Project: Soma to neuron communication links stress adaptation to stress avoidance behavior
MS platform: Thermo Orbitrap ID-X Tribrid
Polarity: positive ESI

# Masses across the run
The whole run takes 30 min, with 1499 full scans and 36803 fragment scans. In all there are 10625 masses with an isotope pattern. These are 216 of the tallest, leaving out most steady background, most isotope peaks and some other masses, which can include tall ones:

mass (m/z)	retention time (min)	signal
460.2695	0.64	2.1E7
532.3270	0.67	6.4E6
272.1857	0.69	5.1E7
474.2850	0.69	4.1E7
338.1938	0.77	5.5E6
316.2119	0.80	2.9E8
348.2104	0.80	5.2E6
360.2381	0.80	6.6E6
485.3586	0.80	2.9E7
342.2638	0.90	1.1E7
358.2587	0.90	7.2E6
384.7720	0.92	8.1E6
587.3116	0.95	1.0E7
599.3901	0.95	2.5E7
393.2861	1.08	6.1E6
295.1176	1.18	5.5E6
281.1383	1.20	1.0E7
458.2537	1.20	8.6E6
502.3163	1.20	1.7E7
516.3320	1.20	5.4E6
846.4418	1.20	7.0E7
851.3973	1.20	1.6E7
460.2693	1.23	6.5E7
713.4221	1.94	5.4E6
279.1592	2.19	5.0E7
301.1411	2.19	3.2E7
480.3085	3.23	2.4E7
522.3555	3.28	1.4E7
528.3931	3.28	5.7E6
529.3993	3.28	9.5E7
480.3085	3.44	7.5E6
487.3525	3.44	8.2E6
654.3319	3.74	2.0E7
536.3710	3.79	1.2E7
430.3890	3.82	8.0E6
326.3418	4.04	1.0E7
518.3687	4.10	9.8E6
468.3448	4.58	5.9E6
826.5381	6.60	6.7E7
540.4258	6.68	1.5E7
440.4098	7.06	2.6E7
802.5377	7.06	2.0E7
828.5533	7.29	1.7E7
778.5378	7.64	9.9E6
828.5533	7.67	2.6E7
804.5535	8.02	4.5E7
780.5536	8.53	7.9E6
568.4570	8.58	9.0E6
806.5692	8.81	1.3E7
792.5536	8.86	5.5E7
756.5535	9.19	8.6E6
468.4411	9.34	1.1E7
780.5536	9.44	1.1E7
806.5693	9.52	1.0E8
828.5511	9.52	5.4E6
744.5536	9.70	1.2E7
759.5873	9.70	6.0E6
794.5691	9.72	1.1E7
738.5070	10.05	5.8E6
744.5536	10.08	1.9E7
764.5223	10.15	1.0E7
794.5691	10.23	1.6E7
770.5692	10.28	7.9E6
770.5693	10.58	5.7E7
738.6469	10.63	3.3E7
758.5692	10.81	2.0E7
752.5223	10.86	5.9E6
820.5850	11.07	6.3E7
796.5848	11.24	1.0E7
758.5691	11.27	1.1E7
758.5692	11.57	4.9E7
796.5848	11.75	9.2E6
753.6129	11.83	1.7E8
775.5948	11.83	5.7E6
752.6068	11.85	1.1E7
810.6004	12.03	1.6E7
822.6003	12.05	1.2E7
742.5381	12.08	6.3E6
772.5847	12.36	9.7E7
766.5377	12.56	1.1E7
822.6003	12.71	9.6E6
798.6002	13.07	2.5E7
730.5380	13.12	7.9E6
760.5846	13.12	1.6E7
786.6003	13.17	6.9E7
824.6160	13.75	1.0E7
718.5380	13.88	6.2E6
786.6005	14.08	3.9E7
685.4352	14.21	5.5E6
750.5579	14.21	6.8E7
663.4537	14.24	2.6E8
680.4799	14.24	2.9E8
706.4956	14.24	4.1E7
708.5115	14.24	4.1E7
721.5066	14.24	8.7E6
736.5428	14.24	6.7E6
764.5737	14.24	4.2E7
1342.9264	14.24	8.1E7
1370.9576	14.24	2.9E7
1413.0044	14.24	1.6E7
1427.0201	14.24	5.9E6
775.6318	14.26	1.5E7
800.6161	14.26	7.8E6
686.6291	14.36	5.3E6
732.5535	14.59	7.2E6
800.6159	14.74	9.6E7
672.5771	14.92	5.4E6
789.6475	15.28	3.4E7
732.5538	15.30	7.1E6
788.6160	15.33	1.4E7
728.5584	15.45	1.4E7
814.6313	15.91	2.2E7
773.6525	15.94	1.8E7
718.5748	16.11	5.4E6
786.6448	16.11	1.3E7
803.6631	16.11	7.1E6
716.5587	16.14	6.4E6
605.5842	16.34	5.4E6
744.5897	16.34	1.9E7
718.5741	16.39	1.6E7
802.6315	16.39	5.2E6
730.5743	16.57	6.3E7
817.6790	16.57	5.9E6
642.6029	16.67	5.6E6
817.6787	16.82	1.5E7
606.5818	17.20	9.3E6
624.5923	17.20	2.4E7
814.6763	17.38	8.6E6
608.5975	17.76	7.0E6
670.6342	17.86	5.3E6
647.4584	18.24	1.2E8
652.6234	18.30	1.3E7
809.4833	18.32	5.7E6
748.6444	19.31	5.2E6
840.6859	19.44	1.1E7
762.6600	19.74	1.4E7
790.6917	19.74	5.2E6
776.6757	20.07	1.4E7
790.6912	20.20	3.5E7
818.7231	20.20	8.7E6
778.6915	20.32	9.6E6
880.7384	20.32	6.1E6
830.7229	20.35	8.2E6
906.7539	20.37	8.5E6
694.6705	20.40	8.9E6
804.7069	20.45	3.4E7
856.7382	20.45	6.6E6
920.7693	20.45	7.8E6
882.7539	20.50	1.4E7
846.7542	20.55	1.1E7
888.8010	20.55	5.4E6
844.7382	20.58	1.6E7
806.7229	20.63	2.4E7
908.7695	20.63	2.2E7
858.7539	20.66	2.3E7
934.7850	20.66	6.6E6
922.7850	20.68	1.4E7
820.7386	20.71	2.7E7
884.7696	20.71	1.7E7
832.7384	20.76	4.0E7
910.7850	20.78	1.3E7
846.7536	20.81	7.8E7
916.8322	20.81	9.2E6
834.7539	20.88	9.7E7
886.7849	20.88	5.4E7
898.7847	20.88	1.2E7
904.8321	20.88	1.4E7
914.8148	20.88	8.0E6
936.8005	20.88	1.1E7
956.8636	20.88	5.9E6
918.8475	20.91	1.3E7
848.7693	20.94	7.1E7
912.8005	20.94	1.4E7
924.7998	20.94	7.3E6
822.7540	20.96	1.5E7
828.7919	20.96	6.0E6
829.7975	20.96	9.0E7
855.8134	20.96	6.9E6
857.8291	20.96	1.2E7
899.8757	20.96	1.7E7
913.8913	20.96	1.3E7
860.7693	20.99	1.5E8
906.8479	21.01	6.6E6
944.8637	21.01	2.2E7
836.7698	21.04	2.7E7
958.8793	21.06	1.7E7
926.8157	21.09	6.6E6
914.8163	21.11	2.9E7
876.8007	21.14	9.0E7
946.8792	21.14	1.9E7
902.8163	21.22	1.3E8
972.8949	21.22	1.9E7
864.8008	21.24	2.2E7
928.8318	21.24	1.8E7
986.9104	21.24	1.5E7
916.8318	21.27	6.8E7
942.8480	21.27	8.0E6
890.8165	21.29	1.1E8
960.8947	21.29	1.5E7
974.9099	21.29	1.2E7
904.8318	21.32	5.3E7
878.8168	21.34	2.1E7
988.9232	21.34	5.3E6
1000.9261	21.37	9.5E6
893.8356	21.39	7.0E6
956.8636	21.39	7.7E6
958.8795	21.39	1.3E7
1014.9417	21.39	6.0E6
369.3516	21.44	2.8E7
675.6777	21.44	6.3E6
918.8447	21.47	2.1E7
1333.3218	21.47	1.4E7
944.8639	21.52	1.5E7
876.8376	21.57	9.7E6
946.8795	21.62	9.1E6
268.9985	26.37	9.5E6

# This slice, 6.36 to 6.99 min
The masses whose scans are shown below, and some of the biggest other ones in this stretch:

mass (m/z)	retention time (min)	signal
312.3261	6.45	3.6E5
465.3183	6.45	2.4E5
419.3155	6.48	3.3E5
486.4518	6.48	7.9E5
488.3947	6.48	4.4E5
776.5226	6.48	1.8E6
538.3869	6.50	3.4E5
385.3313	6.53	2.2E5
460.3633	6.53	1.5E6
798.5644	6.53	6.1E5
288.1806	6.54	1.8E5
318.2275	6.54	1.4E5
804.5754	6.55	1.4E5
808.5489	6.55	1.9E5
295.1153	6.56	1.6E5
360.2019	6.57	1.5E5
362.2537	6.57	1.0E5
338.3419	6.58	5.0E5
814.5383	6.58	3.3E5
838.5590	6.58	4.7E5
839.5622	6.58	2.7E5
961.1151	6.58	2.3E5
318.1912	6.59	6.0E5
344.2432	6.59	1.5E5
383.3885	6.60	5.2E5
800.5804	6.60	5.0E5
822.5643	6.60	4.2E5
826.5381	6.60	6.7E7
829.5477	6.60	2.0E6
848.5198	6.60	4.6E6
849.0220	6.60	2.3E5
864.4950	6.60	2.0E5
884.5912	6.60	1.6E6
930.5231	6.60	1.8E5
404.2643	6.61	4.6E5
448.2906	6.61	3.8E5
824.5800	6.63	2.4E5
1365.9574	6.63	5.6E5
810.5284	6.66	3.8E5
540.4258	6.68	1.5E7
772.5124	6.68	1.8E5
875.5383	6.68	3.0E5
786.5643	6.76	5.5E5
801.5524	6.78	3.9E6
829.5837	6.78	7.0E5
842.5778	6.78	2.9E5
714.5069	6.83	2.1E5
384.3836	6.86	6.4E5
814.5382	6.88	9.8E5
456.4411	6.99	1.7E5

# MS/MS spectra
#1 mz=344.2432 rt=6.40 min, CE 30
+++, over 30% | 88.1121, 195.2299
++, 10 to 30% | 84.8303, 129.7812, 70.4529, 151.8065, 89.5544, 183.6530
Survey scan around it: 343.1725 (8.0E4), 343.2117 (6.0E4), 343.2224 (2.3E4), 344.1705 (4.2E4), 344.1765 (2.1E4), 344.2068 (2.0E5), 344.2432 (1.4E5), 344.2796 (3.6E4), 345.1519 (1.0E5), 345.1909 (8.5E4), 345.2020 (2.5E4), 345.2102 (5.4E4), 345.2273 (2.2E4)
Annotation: Ion formula probably C18H34NO5+. Some main peaks are unassigned, so the spectrum may be mixed. The spectrum may be mixed.

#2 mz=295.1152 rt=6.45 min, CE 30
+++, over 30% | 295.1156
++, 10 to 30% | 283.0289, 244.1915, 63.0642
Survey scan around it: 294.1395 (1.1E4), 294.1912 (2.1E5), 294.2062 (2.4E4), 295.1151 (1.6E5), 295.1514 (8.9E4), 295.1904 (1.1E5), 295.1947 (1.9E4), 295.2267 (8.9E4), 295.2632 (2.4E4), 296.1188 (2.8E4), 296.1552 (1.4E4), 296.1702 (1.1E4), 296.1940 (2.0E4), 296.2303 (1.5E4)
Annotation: The ion is C13H20NaO6+. This ion alone may not settle the call. The spectrum may be mixed.

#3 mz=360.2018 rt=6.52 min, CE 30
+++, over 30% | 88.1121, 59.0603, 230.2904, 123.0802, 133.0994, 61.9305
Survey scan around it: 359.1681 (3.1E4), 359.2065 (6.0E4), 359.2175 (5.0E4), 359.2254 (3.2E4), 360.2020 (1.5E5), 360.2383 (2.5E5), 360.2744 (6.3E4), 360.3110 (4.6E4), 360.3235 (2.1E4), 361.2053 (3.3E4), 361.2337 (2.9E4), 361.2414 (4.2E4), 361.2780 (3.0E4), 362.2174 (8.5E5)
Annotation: Ion formula probably C17H30NO7+. This ion alone may not settle the call. Some main peaks are unassigned, so the spectrum may be mixed. The spectrum may be mixed.

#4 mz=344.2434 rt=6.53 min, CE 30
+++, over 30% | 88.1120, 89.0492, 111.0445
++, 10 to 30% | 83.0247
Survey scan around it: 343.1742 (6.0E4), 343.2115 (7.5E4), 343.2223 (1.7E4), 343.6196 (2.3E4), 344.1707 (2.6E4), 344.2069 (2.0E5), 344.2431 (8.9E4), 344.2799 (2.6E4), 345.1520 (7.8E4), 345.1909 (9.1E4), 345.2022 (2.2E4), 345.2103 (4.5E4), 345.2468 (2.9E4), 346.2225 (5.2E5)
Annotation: The ion is C18H34NO5+. This scan alone may not settle the call. The spectrum may be mixed.
Peaks:
m/z 88.1120 C5H14N+
m/z 111.0445 C6H7O2+

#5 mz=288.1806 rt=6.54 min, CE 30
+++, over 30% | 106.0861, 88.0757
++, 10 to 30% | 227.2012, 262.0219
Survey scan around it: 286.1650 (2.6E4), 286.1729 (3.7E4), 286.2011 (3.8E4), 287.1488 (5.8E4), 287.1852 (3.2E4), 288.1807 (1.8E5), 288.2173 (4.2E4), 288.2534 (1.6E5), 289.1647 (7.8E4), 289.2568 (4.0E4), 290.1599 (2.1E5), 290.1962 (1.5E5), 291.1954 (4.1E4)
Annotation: The ion is C14H26NO5+. This scan alone may not settle the call. The spectrum may be mixed.
Peaks:
m/z 88.0757 C4H10NO+
m/z 106.0861 C4H12NO2+

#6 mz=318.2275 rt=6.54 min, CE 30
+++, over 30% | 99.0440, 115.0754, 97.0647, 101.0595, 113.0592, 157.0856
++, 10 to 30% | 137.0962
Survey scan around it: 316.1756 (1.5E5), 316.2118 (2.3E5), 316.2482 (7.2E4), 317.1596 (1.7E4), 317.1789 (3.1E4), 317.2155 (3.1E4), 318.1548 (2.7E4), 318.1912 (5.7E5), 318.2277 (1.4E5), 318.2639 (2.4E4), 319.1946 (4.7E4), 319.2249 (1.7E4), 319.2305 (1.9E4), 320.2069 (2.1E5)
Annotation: Ion formula probably C16H32NO5+. The spectrum may be mixed.
Peaks:
m/z 97.0647 C6H9O+
m/z 99.0440 C5H7O2+
m/z 101.0595 C5H9O2+
m/z 113.0592 C6H9O2+
m/z 115.0754 C6H11O2+
m/z 137.0962 C9H13O+
m/z 157.0856 C8H13O3+

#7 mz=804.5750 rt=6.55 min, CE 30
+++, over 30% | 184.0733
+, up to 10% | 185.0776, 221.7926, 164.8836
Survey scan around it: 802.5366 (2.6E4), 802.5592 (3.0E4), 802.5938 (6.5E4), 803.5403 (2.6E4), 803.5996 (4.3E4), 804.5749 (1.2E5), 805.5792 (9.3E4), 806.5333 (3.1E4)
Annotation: C43H83NO10P+; most likely C43H82NO10P as [M+H]+. No structure assigned. Class: Glycerophospholipids.
Peaks:
m/z 184.0733 C5H15NO4P+

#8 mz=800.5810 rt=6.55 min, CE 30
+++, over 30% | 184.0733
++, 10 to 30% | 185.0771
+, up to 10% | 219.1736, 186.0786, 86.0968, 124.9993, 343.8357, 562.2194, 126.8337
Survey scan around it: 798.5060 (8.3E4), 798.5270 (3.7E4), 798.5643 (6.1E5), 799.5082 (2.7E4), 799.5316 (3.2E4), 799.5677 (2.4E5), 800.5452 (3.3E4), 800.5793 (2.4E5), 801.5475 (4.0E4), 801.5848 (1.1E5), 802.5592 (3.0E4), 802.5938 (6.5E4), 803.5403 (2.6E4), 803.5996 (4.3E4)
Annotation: Likely the lipid PC 36:3;O (C44H82NO9P, [M+H]+).
Peaks:
m/z 184.0733 C5H15NO4P+

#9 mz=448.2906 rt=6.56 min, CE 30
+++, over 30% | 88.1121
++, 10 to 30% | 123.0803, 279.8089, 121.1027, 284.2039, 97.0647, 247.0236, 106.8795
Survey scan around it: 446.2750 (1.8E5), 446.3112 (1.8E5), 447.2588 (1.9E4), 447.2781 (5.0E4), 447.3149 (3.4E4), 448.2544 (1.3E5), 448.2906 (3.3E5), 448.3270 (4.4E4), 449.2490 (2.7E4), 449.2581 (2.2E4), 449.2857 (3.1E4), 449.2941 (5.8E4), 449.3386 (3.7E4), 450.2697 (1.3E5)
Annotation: By mass alone: 123.0803 C8H11O+, 97.0647 C6H9O+, 88.1121 C5H14N+. Tentative formulas, best first: C22H42NO8+ 0.37. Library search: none.

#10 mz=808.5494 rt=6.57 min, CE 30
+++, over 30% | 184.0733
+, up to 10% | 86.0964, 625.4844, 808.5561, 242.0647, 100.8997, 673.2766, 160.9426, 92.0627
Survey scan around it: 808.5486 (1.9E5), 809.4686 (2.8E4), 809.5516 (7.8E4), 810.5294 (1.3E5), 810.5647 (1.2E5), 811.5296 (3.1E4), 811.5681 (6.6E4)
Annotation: Ion formula probably C45H79NO9P+.
Peaks:
m/z 86.0964 C5H12N+
m/z 184.0733 C5H15NO4P+
m/z 808.5561 precursor

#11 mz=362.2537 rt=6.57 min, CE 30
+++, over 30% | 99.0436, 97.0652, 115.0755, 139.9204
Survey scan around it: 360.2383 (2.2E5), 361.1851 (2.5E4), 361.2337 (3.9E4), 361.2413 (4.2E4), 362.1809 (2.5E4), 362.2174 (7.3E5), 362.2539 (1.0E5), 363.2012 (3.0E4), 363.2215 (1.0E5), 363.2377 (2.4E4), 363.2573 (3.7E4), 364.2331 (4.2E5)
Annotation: The ion is C18H36NO6+.
Peaks:
m/z 97.0652 C6H9O+
m/z 99.0436 C5H7O2+
m/z 115.0755 C6H11O2+

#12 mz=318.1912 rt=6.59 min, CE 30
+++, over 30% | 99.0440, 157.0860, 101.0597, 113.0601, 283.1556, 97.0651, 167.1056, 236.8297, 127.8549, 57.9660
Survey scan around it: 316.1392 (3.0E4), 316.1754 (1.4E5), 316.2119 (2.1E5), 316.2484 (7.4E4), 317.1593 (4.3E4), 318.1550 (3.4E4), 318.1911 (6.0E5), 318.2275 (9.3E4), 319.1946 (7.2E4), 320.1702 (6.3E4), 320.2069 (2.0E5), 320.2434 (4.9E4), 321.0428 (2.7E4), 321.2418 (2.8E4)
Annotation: C15H28NO6+; most likely C15H24O6 as [M+NH4]+. No structure assigned. This scan alone may not settle the call.
Peaks:
m/z 97.0651 C6H9O+
m/z 99.0440 C5H7O2+
m/z 101.0597 C5H9O2+
m/z 113.0601 C6H9O2+
m/z 157.0860 C8H13O3+
m/z 167.1056 C10H15O2+

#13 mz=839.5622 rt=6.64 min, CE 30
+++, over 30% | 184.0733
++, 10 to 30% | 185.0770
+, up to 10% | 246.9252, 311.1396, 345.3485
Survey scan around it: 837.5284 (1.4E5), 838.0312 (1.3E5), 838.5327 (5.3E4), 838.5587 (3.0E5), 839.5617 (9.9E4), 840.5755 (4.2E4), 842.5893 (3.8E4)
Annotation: The ion is C46H81NO10P+. The selected precursor is its M+1 isotope peak.

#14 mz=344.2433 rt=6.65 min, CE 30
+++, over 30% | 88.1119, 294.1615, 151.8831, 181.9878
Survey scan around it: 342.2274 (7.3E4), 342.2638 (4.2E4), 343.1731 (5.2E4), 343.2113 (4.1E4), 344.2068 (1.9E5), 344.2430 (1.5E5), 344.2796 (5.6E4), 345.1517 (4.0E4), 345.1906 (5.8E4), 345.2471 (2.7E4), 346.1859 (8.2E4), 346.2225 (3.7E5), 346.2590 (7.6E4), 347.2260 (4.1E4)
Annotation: The ion is C18H34NO5+. This scan alone may not settle the call. The spectrum may be mixed.
Peaks:
m/z 88.1119 C5H14N+

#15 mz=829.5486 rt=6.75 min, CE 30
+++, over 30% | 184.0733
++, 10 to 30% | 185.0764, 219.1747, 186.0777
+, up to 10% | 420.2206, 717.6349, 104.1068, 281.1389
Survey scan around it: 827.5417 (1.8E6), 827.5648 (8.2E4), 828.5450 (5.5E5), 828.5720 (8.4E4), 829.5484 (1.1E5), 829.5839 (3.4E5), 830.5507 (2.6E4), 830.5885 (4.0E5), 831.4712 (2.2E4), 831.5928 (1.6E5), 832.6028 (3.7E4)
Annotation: Ion formula probably C47H78N2O8P+. This ion alone may not settle the call. The spectrum may be mixed.
Peaks:
m/z 184.0733 C5H15NO4P+
m/z 219.1747 C15H23O+

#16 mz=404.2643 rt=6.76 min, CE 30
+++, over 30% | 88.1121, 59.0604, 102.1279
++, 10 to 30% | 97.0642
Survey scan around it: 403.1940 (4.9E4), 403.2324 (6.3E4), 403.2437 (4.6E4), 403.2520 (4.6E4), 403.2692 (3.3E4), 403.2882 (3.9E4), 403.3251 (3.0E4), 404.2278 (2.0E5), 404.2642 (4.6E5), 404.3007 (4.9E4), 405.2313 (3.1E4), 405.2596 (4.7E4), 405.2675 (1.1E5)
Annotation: Ion formula probably C20H38NO7+. This scan alone may not settle the call.
Peaks:
m/z 88.1121 C5H14N+
m/z 97.0642 C6H9O+
m/z 102.1279 C6H16N+

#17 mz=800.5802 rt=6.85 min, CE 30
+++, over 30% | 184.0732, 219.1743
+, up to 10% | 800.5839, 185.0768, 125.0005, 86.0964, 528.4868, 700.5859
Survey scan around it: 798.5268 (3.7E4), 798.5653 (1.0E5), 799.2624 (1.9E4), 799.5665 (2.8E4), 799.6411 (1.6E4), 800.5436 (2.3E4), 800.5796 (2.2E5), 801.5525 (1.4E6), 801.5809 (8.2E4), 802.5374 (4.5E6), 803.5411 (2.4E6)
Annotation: Likely the lipid PC 36:3;O (C44H82NO9P, [M+H]+).
Peaks:
m/z 184.0732 C5H15NO4P+
m/z 219.1743 C15H23O+
m/z 800.5839 precursor

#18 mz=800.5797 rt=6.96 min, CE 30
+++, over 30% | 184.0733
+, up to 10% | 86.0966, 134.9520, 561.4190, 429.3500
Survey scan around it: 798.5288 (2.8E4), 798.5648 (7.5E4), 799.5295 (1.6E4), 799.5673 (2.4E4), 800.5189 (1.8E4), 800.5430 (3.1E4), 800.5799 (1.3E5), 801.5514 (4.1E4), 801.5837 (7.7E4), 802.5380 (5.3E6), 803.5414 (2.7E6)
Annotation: Likely the lipid PC 36:3;O (C44H82NO9P, [M+H]+).
Peaks:
m/z 184.0733 C5H15NO4P+

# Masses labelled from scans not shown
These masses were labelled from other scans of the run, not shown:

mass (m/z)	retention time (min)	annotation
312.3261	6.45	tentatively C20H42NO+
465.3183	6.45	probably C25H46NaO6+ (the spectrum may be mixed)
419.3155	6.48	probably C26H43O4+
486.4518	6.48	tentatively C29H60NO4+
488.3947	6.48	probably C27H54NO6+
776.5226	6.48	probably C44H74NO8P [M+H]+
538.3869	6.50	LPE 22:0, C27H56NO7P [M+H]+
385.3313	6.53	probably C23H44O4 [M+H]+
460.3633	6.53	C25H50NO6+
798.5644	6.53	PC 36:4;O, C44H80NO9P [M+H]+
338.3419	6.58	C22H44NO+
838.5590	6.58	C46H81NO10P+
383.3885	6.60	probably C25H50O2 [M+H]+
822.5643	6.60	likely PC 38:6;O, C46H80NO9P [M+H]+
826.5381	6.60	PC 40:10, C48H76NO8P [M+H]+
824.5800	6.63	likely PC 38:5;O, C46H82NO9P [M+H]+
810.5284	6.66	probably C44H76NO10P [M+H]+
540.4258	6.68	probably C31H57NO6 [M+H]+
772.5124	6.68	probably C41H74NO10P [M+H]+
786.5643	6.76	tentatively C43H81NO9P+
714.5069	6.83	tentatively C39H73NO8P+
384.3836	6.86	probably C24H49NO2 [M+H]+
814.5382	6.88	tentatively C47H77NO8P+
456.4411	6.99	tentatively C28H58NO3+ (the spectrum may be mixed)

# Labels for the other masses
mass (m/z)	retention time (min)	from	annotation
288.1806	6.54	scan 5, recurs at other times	probably C14H26NO5+ (the spectrum may be mixed) (perhaps background, or a peak's tail)
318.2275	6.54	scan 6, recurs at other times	tentatively C16H32NO5+ (the spectrum may be mixed) (perhaps background, or a peak's tail)
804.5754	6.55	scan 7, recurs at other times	probably C43H82NO10P [M+H]+ (perhaps background, or a peak's tail)
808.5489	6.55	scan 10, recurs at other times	tentatively C45H79NO9P+ (perhaps background, or a peak's tail)
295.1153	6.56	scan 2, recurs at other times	probably C13H20NaO6+ (the spectrum may be mixed) (perhaps background, or a peak's tail)
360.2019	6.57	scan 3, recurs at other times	tentatively C17H30NO7+ (the spectrum may be mixed) (perhaps background, or a peak's tail)
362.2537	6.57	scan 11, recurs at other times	C18H36NO6+ (perhaps background, or a peak's tail)
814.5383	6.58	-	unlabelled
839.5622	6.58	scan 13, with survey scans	probably an isotope peak of 838.5590
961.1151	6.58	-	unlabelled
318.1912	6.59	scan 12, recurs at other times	probably C15H24O6 [M+NH4]+ (perhaps background, or a peak's tail)
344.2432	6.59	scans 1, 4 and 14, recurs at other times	tentatively C18H34NO5+ (the spectrum may be mixed) (perhaps background, or a peak's tail)
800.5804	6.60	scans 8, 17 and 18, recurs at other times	likely PC 36:3;O, C44H82NO9P [M+H]+ (perhaps background, or a peak's tail)
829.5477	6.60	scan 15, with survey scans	probably an isotope peak of 826.5381, and not the ion that its scan alone suggests
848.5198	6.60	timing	probably [M+Na]+ of the molecule that gives 826.5381 (PC 40:10)
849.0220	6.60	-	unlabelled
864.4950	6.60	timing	probably [M+K]+ of the molecule that gives 826.5381 (PC 40:10)
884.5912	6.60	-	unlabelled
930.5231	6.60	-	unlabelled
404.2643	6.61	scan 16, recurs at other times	tentatively C20H38NO7+ (perhaps background, or a peak's tail)
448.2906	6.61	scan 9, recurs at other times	unlabelled (perhaps background, or a peak's tail)
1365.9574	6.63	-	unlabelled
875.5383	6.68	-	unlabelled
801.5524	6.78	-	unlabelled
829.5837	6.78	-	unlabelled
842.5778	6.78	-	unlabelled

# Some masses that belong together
- At 6.60 min, 3 masses probably come from one molecule, PC 40:10 (C48H76NO8P): 826.5381 [M+H]+, 848.5198 [M+Na]+ and 864.4950 [M+K]+.